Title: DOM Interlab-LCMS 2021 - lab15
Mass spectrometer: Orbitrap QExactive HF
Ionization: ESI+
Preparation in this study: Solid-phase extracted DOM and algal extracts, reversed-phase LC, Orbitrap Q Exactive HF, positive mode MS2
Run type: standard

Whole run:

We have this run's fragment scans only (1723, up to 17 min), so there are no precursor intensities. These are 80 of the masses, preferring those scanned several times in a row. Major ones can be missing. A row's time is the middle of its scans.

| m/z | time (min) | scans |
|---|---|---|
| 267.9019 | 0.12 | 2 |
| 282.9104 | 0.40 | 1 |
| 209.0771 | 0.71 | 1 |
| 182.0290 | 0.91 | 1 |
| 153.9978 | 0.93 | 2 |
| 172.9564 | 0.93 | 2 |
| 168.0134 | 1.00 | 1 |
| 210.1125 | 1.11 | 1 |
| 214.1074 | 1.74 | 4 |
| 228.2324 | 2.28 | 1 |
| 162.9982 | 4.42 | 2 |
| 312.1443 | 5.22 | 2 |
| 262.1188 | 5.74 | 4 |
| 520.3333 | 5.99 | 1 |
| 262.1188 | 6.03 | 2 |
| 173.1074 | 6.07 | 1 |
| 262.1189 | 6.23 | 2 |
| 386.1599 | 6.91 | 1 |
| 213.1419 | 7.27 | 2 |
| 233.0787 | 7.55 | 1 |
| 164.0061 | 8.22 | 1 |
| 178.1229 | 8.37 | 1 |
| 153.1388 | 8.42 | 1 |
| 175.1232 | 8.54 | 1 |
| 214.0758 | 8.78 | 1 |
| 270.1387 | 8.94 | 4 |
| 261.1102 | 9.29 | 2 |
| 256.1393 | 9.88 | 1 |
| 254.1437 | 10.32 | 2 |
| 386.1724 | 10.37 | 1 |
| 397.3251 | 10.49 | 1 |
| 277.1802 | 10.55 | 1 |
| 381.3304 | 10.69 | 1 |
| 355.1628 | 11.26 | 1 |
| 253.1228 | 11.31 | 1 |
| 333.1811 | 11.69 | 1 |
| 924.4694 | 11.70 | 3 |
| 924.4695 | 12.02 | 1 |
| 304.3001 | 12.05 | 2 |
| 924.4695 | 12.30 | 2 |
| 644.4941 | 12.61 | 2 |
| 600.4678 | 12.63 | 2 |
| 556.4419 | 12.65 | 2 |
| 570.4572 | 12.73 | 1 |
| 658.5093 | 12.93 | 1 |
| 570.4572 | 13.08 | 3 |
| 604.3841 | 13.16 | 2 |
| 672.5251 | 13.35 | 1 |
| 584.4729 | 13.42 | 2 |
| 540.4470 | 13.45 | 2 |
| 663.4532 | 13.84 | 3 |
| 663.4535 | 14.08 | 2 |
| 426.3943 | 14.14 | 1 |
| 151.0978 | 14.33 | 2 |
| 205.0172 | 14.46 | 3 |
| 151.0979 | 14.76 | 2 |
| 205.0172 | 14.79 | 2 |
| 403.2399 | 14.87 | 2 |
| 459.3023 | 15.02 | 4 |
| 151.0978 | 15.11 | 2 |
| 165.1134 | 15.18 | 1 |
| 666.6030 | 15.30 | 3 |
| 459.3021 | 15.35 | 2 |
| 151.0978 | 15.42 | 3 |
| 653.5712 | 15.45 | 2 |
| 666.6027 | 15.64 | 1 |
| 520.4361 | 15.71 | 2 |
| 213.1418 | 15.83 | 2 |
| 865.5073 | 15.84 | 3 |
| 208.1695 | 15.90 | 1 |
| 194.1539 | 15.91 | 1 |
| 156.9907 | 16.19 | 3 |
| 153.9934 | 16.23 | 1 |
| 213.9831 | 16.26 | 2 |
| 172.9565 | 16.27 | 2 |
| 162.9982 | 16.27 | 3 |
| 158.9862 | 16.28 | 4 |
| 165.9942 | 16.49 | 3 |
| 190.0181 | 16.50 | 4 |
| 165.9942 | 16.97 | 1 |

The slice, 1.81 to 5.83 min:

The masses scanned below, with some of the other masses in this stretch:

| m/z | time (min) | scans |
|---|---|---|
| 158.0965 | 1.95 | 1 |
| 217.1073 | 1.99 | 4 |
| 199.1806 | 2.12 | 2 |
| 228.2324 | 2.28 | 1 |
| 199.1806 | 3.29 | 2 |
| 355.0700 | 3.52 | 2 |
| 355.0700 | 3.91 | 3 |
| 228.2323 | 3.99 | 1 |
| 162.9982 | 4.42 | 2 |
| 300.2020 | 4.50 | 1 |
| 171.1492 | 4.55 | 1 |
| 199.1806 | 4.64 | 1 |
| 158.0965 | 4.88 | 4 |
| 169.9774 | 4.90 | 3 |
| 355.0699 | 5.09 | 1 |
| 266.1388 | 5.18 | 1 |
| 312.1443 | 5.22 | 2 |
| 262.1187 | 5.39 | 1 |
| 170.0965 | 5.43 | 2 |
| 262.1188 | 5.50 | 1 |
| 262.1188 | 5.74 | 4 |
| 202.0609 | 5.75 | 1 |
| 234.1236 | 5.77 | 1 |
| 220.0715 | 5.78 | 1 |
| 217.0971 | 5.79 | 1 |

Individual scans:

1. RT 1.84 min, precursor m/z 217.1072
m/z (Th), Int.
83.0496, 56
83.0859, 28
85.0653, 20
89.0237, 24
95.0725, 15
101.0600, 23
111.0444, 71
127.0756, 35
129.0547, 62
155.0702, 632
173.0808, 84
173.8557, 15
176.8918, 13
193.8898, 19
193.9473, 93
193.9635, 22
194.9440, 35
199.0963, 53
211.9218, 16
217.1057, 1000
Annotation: Fragments with one fitting formula: 127.0756 C7H11O2+, 111.0444 C6H7O2+, 83.0496 C5H7O+.

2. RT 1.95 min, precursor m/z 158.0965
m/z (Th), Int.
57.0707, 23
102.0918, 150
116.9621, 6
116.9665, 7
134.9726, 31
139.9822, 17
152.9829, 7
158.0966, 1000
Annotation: Tentative composition C11H12N+. This scan alone may not settle the call.

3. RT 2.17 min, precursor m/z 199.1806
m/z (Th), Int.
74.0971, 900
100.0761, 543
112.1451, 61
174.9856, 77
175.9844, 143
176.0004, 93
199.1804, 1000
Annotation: Likely formula C11H22N2O ([M+H]+, ion C11H23N2O+). Class: Organic carbonic acids and derivatives.
Annotated peaks: 199.1804 C11H23N2O+ (precursor) | 100.0761 C5H10NO+ (C6H13N lost) | 74.0971 C4H12N+
Candidates for C11H22N2O [M+H]+, with the chance of each: 3-cyclohexyl-1,1-diethylurea, CCN(CC)C(=O)NC1CCCCC1 (0.15) | something else (0.85)

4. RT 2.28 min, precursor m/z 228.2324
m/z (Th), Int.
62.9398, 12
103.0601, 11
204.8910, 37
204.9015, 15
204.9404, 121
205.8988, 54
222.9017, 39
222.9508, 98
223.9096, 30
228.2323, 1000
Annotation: Likely inorganic or metal-containing ion.

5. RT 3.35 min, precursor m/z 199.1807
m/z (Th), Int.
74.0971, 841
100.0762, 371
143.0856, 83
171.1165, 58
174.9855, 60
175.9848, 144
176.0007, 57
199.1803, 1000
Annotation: Likely formula C11H22N2O ([M+H]+, ion C11H23N2O+). Class: Organic carbonic acids and derivatives.
Annotated peaks: 199.1803 C11H23N2O+ (precursor) | 100.0762 C5H10NO+ (C6H13N lost) | 74.0971 C4H12N+
Candidates for C11H22N2O [M+H]+, with the chance of each: 3-cyclohexyl-1,1-diethylurea, CCN(CC)C(=O)NC1CCCCC1 (0.15) | something else (0.85)

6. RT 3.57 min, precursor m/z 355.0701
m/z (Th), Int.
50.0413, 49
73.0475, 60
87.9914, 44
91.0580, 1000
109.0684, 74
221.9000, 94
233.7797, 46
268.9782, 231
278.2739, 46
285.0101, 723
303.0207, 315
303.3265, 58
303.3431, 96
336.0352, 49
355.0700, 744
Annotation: Likely siloxane background ion.

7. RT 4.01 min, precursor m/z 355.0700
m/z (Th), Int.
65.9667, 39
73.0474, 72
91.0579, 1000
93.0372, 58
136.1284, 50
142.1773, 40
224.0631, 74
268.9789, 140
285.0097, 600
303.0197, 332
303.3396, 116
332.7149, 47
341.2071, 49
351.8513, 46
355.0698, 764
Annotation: Likely siloxane background ion.

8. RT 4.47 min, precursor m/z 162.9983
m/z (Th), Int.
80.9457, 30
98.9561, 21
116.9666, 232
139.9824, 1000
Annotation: Likely inorganic or metal-containing ion.

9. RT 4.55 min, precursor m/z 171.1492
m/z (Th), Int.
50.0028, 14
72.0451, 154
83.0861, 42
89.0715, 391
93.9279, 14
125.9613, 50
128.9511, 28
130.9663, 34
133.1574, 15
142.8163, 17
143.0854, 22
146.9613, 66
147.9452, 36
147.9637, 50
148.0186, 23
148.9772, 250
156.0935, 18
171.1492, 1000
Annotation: Tentatively 3-Cyclohexyl-1,1-dimethylurea, CN(C)C(=O)NC1CCCCC1 (C9H18N2O, [M+H]+).
Annotated peaks: 171.1492 C9H19N2O+ (precursor) | 89.0715 C3H9N2O+ (C6H10 lost) | 83.0861 C6H11+ (C3H8N2O lost) | 72.0451 C3H6NO+ (C6H13N lost)
Candidates for C9H18N2O [M+H]+, with the chance of each: 3-Cyclohexyl-1,1-dimethylurea, CN(C)C(=O)NC1CCCCC1 (0.56) | something else (0.44)

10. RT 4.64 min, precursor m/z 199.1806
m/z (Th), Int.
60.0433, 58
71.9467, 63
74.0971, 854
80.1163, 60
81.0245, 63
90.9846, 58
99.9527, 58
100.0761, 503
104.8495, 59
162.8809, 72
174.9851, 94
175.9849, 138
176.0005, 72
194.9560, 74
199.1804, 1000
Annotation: Likely formula C11H22N2O ([M+H]+, ion C11H23N2O+). Class: Organic carbonic acids and derivatives. This scan alone may not settle the call.
Annotated peaks: 199.1804 C11H23N2O+ (precursor) | 100.0761 C5H10NO+ (C6H13N lost) | 74.0971 C4H12N+
Candidates for C11H22N2O [M+H]+, with the chance of each: 3-cyclohexyl-1,1-diethylurea, CCN(CC)C(=O)NC1CCCCC1 (0.18) | something else (0.82)

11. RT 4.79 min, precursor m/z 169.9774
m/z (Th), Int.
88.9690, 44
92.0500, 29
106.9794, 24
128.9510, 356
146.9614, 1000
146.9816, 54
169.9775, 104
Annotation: Likely inorganic or metal-containing ion.

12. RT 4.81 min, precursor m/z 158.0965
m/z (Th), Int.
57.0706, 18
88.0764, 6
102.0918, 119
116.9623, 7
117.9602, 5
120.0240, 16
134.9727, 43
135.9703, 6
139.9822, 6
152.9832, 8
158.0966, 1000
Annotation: Tentative composition C11H12N+. This scan alone may not settle the call.

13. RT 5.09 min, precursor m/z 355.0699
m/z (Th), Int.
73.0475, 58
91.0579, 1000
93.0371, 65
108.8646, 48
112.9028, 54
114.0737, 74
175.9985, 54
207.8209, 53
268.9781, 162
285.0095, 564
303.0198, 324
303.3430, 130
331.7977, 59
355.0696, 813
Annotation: Likely siloxane background ion.

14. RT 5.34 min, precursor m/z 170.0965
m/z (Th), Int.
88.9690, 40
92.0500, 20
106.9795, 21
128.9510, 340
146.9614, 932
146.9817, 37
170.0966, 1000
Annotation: Tentative composition C12H12N+. Some main peaks are unassigned, so the spectrum may be mixed.

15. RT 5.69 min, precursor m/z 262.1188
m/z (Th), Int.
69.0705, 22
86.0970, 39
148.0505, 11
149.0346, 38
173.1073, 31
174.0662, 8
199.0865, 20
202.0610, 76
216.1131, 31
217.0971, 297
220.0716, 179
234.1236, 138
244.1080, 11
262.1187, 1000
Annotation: [M+H]+ of C13H15N3O3, probably Imazapyr, CC(C)C1(C)NC(c2ncccc2C(=O)O)=NC1=O. Class: Carboxylic acids and derivatives.
Annotated peaks: 262.1187 C13H16N3O3+ (precursor) | 220.0716 C10H10N3O3+ (C3H6 lost) | 217.0971 C12H13N2O2+ (CH3NO lost) | 216.1131 C12H14N3O+ (CH2O2 lost) | 202.0610 C10H8N3O2+ (C3H8O lost) | 199.0865 C12H11N2O+ (CH5NO2 lost) | 173.1073 C11H13N2+ (C2H3NO3 lost) | 149.0346 C7H5N2O2+ | 86.0970 C5H12N+ | 69.0705 C5H9+
Candidates for C13H15N3O3 [M+H]+, with the chance of each: Imazapyr, CC(C)C1(C)NC(c2ncccc2C(=O)O)=NC1=O (0.86) | something else (0.14)

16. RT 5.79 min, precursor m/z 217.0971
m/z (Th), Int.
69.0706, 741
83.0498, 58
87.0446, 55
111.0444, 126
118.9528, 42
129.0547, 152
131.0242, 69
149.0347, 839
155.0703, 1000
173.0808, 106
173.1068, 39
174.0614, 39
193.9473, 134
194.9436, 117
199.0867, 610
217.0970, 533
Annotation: Losses from the precursor: H2O to 199.0867, C5H8 to 149.0347. Fragments with one fitting formula: 111.0444 C6H7O2+, 87.0446 C4H7O2+, 83.0498 C5H7O+, 69.0706 C5H9+.

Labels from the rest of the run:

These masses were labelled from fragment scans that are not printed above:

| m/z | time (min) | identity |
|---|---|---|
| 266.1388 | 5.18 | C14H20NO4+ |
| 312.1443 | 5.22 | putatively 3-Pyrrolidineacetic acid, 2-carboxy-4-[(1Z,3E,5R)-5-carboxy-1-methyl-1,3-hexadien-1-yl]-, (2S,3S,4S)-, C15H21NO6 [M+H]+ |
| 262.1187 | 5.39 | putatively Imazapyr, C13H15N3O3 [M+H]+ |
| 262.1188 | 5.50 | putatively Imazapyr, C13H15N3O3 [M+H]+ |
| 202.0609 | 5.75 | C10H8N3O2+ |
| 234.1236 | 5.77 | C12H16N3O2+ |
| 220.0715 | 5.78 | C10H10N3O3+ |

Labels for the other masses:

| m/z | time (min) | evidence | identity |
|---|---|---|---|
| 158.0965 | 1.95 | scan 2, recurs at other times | tentatively C11H12N+ (perhaps background, or a peak's tail) |
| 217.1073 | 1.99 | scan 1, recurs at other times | unassigned (perhaps background, or a peak's tail) |
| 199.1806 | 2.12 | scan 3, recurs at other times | probably C11H22N2O [M+H]+ (perhaps background, or a peak's tail) |
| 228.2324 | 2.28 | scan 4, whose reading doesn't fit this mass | unassigned |
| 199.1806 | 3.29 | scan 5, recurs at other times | probably C11H22N2O [M+H]+ (perhaps background, or a peak's tail) |
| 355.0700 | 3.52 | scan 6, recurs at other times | probably a siloxane background ion (perhaps background, or a peak's tail) |
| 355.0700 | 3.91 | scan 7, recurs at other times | probably a siloxane background ion (perhaps background, or a peak's tail) |
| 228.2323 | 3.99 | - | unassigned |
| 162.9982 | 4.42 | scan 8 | probably an inorganic or metal-containing ion |
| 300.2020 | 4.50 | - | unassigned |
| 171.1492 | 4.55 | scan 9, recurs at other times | tentatively 3-Cyclohexyl-1,1-dimethylurea, C9H18N2O [M+H]+ (perhaps background, or a peak's tail) |
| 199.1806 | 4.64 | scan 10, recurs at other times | probably C11H22N2O [M+H]+ (perhaps background, or a peak's tail) |
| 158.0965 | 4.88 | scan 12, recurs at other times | tentatively C11H12N+ (perhaps background, or a peak's tail) |
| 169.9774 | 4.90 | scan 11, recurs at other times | probably an inorganic or metal-containing ion (perhaps background, or a peak's tail) |
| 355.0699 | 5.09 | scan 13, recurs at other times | probably a siloxane background ion (perhaps background, or a peak's tail) |
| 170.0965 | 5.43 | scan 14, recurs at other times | tentatively C12H12N+ (the spectrum may be mixed) (perhaps background, or a peak's tail) |
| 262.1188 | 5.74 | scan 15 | likely Imazapyr, C13H15N3O3 [M+H]+ |
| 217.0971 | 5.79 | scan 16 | unassigned |